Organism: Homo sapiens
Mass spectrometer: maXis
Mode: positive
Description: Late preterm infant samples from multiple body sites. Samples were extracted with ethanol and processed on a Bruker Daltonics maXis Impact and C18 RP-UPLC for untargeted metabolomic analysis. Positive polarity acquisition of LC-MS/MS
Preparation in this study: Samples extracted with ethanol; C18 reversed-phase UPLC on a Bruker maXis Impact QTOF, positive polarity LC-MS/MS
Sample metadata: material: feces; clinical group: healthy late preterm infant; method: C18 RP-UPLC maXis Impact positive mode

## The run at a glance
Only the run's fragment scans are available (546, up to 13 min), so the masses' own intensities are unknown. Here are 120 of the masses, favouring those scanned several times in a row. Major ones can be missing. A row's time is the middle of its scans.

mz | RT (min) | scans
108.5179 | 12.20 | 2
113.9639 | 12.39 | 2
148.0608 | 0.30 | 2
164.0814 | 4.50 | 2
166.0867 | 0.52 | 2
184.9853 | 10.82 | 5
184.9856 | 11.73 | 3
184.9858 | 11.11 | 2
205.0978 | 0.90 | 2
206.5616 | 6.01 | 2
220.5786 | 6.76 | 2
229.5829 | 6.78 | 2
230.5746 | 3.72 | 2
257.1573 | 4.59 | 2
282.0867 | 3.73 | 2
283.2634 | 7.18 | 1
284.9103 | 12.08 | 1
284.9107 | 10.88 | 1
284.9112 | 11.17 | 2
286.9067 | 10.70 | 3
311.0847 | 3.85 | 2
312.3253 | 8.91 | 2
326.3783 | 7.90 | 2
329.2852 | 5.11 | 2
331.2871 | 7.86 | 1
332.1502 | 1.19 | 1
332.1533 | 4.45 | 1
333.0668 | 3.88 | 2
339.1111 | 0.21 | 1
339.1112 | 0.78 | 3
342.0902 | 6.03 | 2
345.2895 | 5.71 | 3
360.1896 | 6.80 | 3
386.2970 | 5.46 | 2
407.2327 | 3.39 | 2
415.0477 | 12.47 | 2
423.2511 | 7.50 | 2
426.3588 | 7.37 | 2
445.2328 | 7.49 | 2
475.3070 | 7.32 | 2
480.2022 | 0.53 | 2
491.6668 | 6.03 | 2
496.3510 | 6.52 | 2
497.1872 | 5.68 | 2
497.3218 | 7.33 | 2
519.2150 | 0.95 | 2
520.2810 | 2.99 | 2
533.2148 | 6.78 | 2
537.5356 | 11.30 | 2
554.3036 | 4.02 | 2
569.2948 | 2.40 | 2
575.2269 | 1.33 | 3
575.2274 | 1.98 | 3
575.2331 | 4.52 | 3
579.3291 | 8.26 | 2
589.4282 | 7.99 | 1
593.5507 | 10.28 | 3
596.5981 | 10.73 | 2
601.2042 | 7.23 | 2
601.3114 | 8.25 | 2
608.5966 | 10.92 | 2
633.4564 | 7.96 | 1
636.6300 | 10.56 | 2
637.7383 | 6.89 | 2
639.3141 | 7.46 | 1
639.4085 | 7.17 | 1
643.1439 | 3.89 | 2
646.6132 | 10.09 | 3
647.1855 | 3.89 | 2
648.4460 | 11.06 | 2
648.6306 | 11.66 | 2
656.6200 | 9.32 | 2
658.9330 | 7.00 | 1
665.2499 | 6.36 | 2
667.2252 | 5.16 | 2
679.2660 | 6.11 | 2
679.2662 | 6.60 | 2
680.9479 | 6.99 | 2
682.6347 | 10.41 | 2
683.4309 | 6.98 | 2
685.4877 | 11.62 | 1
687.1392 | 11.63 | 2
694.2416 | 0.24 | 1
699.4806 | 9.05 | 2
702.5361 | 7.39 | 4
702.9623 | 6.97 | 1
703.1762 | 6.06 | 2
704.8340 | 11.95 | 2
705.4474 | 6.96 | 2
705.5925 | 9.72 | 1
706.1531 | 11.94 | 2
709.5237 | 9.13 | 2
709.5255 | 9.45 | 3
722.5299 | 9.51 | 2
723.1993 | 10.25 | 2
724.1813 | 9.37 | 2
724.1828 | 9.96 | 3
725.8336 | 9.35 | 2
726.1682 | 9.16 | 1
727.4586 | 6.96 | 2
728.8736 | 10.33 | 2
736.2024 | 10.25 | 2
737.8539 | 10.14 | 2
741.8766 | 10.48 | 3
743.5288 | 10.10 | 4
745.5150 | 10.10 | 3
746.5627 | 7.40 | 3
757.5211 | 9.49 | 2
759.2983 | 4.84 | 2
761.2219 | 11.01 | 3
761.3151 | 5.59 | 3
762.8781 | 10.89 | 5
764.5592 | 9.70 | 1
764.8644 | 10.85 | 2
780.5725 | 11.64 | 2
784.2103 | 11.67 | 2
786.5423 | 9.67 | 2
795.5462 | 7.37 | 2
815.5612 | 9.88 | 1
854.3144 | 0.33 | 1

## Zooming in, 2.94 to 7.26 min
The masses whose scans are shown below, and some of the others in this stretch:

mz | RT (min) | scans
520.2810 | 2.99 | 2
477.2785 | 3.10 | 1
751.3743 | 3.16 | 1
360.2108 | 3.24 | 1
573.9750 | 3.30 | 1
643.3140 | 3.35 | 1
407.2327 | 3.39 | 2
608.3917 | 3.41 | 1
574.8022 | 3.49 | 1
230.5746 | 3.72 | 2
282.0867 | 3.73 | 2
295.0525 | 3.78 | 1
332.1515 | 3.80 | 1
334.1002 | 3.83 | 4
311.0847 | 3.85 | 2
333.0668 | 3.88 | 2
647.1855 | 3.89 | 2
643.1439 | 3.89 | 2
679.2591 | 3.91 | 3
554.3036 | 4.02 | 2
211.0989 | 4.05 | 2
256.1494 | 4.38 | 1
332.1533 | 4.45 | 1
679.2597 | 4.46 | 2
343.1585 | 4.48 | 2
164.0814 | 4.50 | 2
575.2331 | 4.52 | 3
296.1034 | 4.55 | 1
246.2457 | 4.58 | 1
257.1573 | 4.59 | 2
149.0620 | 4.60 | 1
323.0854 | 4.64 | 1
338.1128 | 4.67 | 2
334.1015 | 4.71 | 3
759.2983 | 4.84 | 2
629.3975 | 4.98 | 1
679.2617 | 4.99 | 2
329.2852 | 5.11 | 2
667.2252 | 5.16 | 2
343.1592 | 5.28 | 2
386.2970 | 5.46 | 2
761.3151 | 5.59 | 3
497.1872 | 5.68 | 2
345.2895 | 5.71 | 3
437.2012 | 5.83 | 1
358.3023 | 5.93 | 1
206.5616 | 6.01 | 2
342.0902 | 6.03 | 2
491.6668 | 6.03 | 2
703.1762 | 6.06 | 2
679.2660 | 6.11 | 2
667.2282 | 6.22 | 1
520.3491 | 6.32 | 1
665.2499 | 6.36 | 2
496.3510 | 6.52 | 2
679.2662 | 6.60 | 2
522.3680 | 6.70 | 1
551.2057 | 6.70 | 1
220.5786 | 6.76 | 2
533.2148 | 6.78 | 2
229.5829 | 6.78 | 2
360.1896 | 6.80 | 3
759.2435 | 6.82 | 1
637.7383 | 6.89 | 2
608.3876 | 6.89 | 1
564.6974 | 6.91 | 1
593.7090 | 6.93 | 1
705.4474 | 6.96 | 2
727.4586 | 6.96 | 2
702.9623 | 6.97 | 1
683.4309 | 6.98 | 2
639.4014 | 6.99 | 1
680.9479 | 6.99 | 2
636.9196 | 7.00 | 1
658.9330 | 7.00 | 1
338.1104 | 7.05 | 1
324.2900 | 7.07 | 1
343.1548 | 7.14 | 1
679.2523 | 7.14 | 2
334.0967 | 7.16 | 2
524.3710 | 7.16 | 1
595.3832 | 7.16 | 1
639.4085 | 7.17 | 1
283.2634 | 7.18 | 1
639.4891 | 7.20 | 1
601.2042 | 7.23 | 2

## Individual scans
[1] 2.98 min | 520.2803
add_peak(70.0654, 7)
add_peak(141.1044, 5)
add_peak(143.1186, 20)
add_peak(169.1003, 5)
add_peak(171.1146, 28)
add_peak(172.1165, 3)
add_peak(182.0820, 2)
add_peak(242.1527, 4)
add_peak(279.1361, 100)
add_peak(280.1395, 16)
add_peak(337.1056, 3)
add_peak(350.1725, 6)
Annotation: C25H38N5O7+; most likely C25H37N5O7 as [M+H]+. No structure assigned.
Assigned peaks:
171.1146: C8H15N2O2+
169.1003: C13H13+
143.1186: C7H15N2O+
141.1044: C7H13N2O+
70.0654: C4H8N+

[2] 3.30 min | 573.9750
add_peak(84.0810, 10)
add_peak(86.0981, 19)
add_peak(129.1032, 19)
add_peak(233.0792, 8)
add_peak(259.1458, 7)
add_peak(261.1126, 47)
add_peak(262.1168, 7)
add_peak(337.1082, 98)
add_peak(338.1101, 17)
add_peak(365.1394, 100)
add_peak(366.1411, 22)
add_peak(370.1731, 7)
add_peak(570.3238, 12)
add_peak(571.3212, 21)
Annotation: By mass alone: 86.0981 C5H12N+, 84.0810 C5H10N+. No formula scored well. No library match.

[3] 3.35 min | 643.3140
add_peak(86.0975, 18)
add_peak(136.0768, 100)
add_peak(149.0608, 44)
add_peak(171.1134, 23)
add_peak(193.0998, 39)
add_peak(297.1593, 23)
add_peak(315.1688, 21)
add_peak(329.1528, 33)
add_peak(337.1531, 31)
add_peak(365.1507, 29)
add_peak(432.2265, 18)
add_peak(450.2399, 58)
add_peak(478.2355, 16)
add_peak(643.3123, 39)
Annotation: By mass alone: 86.0975 C5H12N+. Candidate ion formulas, none certain: C36H43N4O7+, score 0.13. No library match.

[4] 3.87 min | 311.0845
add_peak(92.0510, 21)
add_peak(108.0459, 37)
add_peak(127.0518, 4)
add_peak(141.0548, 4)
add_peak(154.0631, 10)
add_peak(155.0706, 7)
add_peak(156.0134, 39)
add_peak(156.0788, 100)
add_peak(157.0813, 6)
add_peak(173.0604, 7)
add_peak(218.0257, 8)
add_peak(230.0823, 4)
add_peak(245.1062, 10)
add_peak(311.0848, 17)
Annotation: [M+H]+ of C12H14N4O4S; a weak lead is Sulfadimethoxine, COc1cc(NS(=O)(=O)c2ccc(N)cc2)nc(OC)n1 or something close to it. This scan alone may not settle the call.
Assigned peaks:
311.0848: C12H15N4O4S+ precursor
245.1062: C12H13N4O2+
156.0134: C6H6NO2S+
155.0706: C8H11O3+
108.0459: C6H6NO+
92.0510: C6H6N+
Candidates for C12H14N4O4S [M+H]+, with the chance of each:
Sulfadimethoxine, COc1cc(NS(=O)(=O)c2ccc(N)cc2)nc(OC)n1 24%
Sulfadoxine, COc1ncnc(NS(=O)(=O)c2ccc(N)cc2)c1OC 7%
sulphamoprine, COc1cc(OC)nc(NS(=O)(=O)c2ccc(N)cc2)n1 3%
other 66%

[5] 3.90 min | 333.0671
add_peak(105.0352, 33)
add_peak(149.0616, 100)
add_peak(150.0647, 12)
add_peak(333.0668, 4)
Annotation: Appears at about the same time as scan 4, and together they fit one molecule, C12H14N4O4S, as [M+H]+ there and [M+Na]+ here. [M+Na]+ of C12H14N4O4S; best candidate, uncertain: Sulfadimethoxine, COc1cc(NS(=O)(=O)c2ccc(N)cc2)nc(OC)n1. Another ion of the same compound would help confirm this.

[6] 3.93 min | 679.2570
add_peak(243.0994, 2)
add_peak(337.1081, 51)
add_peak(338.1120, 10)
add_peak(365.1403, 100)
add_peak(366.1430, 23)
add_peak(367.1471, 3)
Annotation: Candidate ion formulas, none certain: C40H39O10+, score 0.12. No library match.

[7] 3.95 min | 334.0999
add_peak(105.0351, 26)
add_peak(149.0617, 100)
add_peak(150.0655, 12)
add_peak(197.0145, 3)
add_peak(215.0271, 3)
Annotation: No formula scored well. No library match.

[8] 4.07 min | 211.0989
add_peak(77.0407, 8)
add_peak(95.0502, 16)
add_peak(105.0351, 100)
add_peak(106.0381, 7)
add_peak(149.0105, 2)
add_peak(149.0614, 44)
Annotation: [M+H]+ of C11H14O4, probably 2-(2-Hydroxyethoxy)ethyl benzoate, O=C(OCCOCCO)c1ccccc1. Class: Benzene and substituted derivatives.
Assigned peaks:
149.0614: C9H9O2+ (piece *CCOC(=O)c1ccccc1)
105.0351: C7H5O+ benzoyl
95.0502: C6H7O+
Candidates for C11H14O4 [M+H]+, with the chance of each:
2-(2-Hydroxyethoxy)ethyl benzoate, O=C(OCCOCCO)c1ccccc1 74%
other 26%

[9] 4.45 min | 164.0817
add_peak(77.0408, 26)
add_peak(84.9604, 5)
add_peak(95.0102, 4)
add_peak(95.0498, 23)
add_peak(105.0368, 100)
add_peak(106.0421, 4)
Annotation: Best ion formula, uncertain: C8H10N3O+. Some main peaks are unassigned, so the spectrum may be mixed.

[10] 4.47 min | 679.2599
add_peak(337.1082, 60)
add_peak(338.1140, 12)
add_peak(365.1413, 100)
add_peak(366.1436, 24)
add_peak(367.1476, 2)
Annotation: Candidate ion formulas, none certain: C33H43O15+, score 0.47. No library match.

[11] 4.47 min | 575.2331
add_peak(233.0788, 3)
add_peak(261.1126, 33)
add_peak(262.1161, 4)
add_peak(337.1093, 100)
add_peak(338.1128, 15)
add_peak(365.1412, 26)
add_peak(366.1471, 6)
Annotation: Best ion formula, uncertain: C31H36NaO9+. This scan alone may not settle the call.
Assigned peaks:
365.1412: C22H21O5+

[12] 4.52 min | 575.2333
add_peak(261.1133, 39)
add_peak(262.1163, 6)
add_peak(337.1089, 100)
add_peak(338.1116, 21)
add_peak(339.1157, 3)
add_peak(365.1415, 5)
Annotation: Best ion formula, uncertain: C31H36NaO9+. This scan alone may not settle the call.
Assigned peaks:
365.1415: C22H21O5+

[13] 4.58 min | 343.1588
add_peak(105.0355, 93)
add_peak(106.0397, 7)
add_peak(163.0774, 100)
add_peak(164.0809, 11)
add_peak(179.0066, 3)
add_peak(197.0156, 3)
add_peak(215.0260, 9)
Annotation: [M+H]+ of C20H22O5; best candidate, uncertain: Di(propylene glycol) dibenzoate, CC(COCC(C)OC(=O)c1ccccc1)OC(=O)c1ccccc1. Class: Benzene and substituted derivatives.
Assigned peaks:
163.0774: C10H11O2+
105.0355: C7H5O+
Candidates for C20H22O5 [M+H]+, with the chance of each:
Di(propylene glycol) dibenzoate, CC(COCC(C)OC(=O)c1ccccc1)OC(=O)c1ccccc1 61%
2-(2-benzoyloxypropoxy)propyl benzoate, CC(COC(=O)c1ccccc1)OCC(C)OC(=O)c1ccccc1 11%
3-(3-benzoyloxypropoxy)propyl benzoate, O=C(OCCCOCCCOC(=O)c1ccccc1)c1ccccc1 10%
2-(1-benzoyloxypropan-2-yloxy)propyl benzoate, CC(COC(=O)c1ccccc1)OC(C)COC(=O)c1ccccc1 9%
other 9%

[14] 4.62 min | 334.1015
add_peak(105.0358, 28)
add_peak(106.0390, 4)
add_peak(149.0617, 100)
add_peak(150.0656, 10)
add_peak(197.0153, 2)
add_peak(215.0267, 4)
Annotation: Candidate ion formulas, none certain: C16H17FN3O2S+, score 0.13. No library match.

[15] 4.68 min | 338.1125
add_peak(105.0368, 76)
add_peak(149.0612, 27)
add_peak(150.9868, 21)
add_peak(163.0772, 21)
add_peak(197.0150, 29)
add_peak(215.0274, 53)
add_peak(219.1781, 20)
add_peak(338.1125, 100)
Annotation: Best ion formula, uncertain: C18H18NaO5+. The selected precursor is its M+1 isotope peak.

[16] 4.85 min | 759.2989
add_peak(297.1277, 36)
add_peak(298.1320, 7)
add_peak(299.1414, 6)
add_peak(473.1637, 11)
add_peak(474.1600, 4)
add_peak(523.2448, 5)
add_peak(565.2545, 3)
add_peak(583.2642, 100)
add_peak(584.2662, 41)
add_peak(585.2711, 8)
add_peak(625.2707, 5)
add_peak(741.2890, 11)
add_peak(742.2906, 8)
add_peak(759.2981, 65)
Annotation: Neutral losses: H2O to 741.2890, C6H8O6 to 583.2642. Candidate ion formulas, none certain: C35H52O16P+, score 0.44. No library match.

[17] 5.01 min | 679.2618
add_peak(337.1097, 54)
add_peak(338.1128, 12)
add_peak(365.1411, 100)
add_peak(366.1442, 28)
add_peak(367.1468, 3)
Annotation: Candidate ion formulas, none certain: C33H43O15+, score 0.45. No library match.

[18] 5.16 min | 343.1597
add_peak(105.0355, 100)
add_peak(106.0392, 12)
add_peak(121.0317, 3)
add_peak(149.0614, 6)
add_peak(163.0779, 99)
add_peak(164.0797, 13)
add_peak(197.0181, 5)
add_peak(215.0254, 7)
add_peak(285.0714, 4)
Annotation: Best ion formula, uncertain: C20H24ClN2O+. This scan alone may not settle the call.
Assigned peaks:
215.0254: C13H8ClO+
105.0355: C7H5O+

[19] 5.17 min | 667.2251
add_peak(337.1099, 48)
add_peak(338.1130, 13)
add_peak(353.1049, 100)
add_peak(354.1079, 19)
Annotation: Candidate ion formulas, none certain: C31H39O16+, score 0.38. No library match.

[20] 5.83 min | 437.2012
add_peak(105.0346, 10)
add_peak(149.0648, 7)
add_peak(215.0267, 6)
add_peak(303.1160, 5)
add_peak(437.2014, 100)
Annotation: Best ion formula, uncertain: C23H30N2NaO5+. Another ion of the same compound would help confirm this.
Assigned peaks:
437.2014: C23H30N2NaO5+ precursor
105.0346: C7H5O+

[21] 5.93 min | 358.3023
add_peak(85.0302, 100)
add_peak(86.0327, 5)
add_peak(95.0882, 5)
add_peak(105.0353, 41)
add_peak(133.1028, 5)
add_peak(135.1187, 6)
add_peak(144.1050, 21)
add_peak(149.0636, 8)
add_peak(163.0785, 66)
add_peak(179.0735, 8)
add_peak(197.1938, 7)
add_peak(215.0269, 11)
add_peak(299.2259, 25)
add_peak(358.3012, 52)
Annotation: By mass alone: 135.1187 C10H15+, 85.0302 C4H5O2+. No formula scored well. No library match.

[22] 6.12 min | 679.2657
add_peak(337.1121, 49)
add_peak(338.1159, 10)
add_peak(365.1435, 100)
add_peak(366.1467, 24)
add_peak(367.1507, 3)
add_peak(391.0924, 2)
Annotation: Candidate ion formulas, none certain: C33H43O15+, score 0.15. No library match.

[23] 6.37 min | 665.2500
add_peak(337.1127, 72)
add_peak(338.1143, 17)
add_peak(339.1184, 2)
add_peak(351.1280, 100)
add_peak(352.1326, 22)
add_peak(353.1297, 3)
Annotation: Candidate ion formulas, none certain: C32H41O15+, score 0.16. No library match.

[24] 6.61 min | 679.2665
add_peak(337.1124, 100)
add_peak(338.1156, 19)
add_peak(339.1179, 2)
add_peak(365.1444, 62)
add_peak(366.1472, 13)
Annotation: Candidate ion formulas, none certain: C33H43O15+, score 0.08. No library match.

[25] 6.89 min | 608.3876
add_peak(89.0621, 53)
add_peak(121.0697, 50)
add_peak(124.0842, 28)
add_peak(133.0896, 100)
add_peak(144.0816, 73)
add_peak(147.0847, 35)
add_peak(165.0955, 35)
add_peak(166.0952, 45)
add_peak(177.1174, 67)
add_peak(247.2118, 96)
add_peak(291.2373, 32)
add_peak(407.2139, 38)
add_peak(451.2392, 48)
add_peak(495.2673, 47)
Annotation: Best ion formula, uncertain: C26H58NO14+.

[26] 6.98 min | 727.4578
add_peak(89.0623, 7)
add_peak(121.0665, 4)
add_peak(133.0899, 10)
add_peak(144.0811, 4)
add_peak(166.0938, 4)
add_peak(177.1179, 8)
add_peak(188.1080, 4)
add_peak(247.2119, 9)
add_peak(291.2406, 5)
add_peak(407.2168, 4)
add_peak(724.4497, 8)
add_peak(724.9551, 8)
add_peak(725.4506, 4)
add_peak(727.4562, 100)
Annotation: Best ion formula, uncertain: C37H68NaO12+. Another ion of the same compound would help confirm this.

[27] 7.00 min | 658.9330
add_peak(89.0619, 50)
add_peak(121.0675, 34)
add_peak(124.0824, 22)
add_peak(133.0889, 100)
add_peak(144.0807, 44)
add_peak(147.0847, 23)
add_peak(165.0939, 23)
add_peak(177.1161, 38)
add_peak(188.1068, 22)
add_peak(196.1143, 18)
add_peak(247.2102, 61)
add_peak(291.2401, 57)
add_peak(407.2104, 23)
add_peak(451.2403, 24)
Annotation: No formula scored well. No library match.

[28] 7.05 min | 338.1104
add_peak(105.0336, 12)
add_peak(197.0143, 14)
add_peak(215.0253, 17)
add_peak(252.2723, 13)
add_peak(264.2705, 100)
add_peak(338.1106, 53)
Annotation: Best ion formula, uncertain: C18H18NaO5+. The selected precursor is its M+1 isotope peak.

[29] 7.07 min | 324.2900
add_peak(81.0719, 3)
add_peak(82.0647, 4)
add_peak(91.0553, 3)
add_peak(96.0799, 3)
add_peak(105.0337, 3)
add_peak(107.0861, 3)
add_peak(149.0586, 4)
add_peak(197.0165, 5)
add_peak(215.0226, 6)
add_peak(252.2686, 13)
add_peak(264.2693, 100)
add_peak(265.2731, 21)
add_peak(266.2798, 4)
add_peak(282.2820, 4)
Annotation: Likely the lipid Cer 20:1;O2 (C20H39NO3, [M+H-H2O]+).
Assigned peaks:
264.2693: C18H34N+
252.2686: C17H34N+
82.0647: C5H8N+

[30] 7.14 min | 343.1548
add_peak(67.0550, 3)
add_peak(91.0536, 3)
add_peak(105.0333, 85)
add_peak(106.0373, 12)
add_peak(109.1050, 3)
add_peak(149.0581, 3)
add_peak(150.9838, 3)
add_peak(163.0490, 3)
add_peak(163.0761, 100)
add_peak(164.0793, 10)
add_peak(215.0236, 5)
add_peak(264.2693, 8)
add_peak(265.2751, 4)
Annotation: [M+H]+ of C20H22O5; best candidate, uncertain: Di(propylene glycol) dibenzoate, CC(COCC(C)OC(=O)c1ccccc1)OC(=O)c1ccccc1. Class: Benzene and substituted derivatives.
Assigned peaks:
163.0761: C10H11O2+
105.0333: C7H5O+
Candidates for C20H22O5 [M+H]+, with the chance of each:
Di(propylene glycol) dibenzoate, CC(COCC(C)OC(=O)c1ccccc1)OC(=O)c1ccccc1 60%
2-(2-benzoyloxypropoxy)propyl benzoate, CC(COC(=O)c1ccccc1)OCC(C)OC(=O)c1ccccc1 11%
3-(3-benzoyloxypropoxy)propyl benzoate, O=C(OCCCOCCCOC(=O)c1ccccc1)c1ccccc1 10%
2-(1-benzoyloxypropan-2-yloxy)propyl benzoate, CC(COC(=O)c1ccccc1)OC(C)COC(=O)c1ccccc1 9%
other 10%

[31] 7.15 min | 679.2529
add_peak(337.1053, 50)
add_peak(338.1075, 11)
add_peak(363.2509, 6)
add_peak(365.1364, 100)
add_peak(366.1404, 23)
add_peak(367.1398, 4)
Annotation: Candidate ion formulas, none certain: C40H39O10+, score 0.16. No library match.

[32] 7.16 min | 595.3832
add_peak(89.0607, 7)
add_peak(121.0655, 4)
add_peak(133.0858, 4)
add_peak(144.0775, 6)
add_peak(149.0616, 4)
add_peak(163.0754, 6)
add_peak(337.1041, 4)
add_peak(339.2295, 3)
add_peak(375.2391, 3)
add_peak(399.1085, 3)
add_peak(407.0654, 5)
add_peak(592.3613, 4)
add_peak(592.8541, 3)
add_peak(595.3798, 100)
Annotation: [M+Na]+ of C31H56O9; best candidate, uncertain: CCCCCCCCCc1ccc(OCCOCCOCCOCCOCCOCCOCCOCCO)cc1. This scan alone may not settle the call.
Assigned peaks:
595.3798: C31H56NaO9+ precursor
163.0754: C10H11O2+
149.0616: C9H9O2+
121.0655: C8H9O+
Candidates for C31H56O9 [M+Na]+, with the chance of each:
CCCCCCCCCc1ccc(OCCOCCOCCOCCOCCOCCOCCOCCO)cc1 57%
other 43%

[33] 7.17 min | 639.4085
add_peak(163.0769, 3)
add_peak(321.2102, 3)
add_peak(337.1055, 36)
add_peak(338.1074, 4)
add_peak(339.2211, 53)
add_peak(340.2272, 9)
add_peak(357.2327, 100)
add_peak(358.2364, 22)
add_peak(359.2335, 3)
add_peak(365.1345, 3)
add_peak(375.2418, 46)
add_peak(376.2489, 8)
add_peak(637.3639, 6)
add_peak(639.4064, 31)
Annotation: Ion formula C33H60NaO10+; adduct and structure open. Class: Phenol ethers. This scan alone may not settle the call.
Assigned peaks:
639.4064: C33H60NaO10+ precursor
375.2418: C19H35O7+
339.2211: C19H31O5+

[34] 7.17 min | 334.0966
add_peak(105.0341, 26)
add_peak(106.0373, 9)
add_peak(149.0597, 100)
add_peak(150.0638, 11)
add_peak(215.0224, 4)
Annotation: No formula scored well. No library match.

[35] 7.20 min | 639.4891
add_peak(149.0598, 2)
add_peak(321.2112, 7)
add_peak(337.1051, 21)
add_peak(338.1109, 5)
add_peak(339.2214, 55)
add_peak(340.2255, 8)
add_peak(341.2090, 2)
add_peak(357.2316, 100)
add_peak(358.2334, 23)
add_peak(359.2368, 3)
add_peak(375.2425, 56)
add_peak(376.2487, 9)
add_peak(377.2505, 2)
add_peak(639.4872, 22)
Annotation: Best ion formula, uncertain: C36H67N2O7+. This spectrum alone may not be enough to confirm it.
Assigned peaks:
375.2425: C19H35O7+
357.2316: C19H33O6+
Candidates for C36H66N2O7 [M+H]+, with the chance of each:
CC(C)CCCCCCCC=CCCC(=O)OC(CCCCCCCCCCC(C)C)CC(=O)NCC(=O)NC(CO)C(=O)O 16%
CCCCCC=CCCCCCCCC(=O)OC(CCCCCCCC)CCCCCCC(=O)NCC(=O)NC(CO)C(=O)O 6%
other 78%

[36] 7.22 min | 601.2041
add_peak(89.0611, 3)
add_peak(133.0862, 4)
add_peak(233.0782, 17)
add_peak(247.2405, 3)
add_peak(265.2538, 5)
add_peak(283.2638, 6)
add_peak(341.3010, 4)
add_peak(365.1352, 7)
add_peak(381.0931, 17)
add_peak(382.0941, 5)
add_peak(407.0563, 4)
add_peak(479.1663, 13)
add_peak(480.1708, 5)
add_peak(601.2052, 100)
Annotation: By mass alone: 89.0611 C4H9O2+. No formula scored well. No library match.

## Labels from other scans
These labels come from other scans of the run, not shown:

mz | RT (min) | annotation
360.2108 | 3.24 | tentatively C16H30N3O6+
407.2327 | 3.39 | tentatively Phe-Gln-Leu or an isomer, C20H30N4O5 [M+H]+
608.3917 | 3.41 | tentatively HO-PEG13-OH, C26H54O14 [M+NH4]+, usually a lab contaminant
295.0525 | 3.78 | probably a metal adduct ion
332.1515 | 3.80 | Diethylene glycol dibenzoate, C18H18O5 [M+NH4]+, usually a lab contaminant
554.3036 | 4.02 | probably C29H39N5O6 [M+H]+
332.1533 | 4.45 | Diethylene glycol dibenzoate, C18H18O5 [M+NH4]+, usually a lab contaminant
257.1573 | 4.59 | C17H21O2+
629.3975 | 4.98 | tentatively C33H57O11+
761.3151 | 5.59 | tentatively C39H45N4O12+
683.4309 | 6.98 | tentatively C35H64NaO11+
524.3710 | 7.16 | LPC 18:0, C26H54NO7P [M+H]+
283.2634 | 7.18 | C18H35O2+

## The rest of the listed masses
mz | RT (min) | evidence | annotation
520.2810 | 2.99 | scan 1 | probably C25H37N5O7 [M+H]+
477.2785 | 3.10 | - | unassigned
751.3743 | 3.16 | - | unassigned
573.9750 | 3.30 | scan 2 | unassigned
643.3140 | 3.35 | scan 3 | unassigned
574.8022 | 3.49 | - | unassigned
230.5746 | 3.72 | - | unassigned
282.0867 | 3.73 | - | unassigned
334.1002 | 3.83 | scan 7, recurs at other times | unassigned (perhaps background, or a peak's tail)
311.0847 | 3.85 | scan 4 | tentatively Sulfadimethoxine or an isomer, C12H14N4O4S [M+H]+, often an added standard
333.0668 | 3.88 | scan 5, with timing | probably [M+Na]+ of the molecule that gives 311.0847 (tentatively Sulfadimethoxine or an isomer), often an added standard
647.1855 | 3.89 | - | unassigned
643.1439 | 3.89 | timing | probably [2M+Na]+ of the molecule that gives 311.0847 (tentatively Sulfadimethoxine or an isomer), often an added standard
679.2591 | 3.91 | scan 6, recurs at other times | unassigned (perhaps background, or a peak's tail)
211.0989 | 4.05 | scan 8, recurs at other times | likely 2-(2-Hydroxyethoxy)ethyl benzoate, C11H14O4 [M+H]+, usually a lab contaminant (perhaps background, or a peak's tail)
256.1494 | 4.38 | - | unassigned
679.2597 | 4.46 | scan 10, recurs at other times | unassigned (perhaps background, or a peak's tail)
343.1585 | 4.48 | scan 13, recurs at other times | tentatively Di(propylene glycol) dibenzoate, C20H22O5 [M+H]+, usually a lab contaminant (perhaps background, or a peak's tail)
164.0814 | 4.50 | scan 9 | tentatively C8H10N3O+ (the spectrum may be mixed)
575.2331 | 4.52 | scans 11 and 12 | tentatively C31H36NaO9+
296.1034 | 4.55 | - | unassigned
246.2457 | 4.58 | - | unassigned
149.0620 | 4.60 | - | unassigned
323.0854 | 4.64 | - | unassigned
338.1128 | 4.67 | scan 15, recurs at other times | perhaps an isotope peak of C18H18NaO5+ (perhaps background, or a peak's tail)
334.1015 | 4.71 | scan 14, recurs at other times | unassigned (perhaps background, or a peak's tail)
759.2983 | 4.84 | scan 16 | unassigned
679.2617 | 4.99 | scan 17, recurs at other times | unassigned (perhaps background, or a peak's tail)
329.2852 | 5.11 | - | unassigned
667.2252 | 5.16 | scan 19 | unassigned
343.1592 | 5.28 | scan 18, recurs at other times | tentatively C20H24ClN2O+ (perhaps background, or a peak's tail)
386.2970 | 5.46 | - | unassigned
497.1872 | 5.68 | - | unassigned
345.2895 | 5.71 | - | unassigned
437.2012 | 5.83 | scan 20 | tentatively C23H30N2NaO5+
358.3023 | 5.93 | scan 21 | unassigned
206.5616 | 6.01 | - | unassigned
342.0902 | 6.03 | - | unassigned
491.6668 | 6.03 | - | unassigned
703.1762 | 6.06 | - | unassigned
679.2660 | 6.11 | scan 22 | unassigned
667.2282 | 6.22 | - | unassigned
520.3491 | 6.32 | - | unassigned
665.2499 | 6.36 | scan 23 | unassigned
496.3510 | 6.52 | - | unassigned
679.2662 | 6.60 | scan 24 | unassigned
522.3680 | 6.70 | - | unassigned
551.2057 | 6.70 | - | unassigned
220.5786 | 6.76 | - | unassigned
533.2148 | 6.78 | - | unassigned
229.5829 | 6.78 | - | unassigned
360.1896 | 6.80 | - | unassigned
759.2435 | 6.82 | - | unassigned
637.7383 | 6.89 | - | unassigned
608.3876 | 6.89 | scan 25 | tentatively C26H58NO14+
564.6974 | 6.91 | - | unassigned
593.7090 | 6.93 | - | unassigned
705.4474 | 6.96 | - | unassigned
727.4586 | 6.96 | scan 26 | tentatively C37H68NaO12+
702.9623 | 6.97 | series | probably a PEG-type polymer or detergent, one of a series 44.026 Da apart in neutral mass
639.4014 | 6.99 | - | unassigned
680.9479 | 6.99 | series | probably a PEG-type polymer or detergent, one of a series 44.026 Da apart in neutral mass
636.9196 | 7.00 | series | probably a PEG-type polymer or detergent, one of a series 44.026 Da apart in neutral mass
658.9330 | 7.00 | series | probably a PEG-type polymer or detergent, one of a series 44.026 Da apart in neutral mass
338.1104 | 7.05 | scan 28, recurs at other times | perhaps an isotope peak of C18H18NaO5+ (perhaps background, or a peak's tail)
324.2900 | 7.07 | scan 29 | likely Cer 20:1;O2, C20H39NO3 [M+H-H2O]+
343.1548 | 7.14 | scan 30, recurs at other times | tentatively Di(propylene glycol) dibenzoate, C20H22O5 [M+H]+, usually a lab contaminant (perhaps background, or a peak's tail)
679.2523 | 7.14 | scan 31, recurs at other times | unassigned (perhaps background, or a peak's tail)
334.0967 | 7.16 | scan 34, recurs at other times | unassigned (perhaps background, or a peak's tail)
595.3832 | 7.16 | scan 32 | tentatively CCCCCCCCCc1ccc(OCCOCCOCCOCCOCCOCCOCCOCCO)cc1, C31H56O9 [M+Na]+, usually a lab contaminant
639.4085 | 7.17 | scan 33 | probably C33H60NaO10+
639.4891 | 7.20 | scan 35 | tentatively C36H67N2O7+
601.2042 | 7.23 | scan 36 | unassigned

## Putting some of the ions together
- At 3.85 min, 3 masses probably come from one molecule, tentatively Sulfadimethoxine or an isomer (C12H14N4O4S), often an added standard: 311.0847 [M+H]+, 333.0668 [M+Na]+ and 643.1439 [2M+Na]+.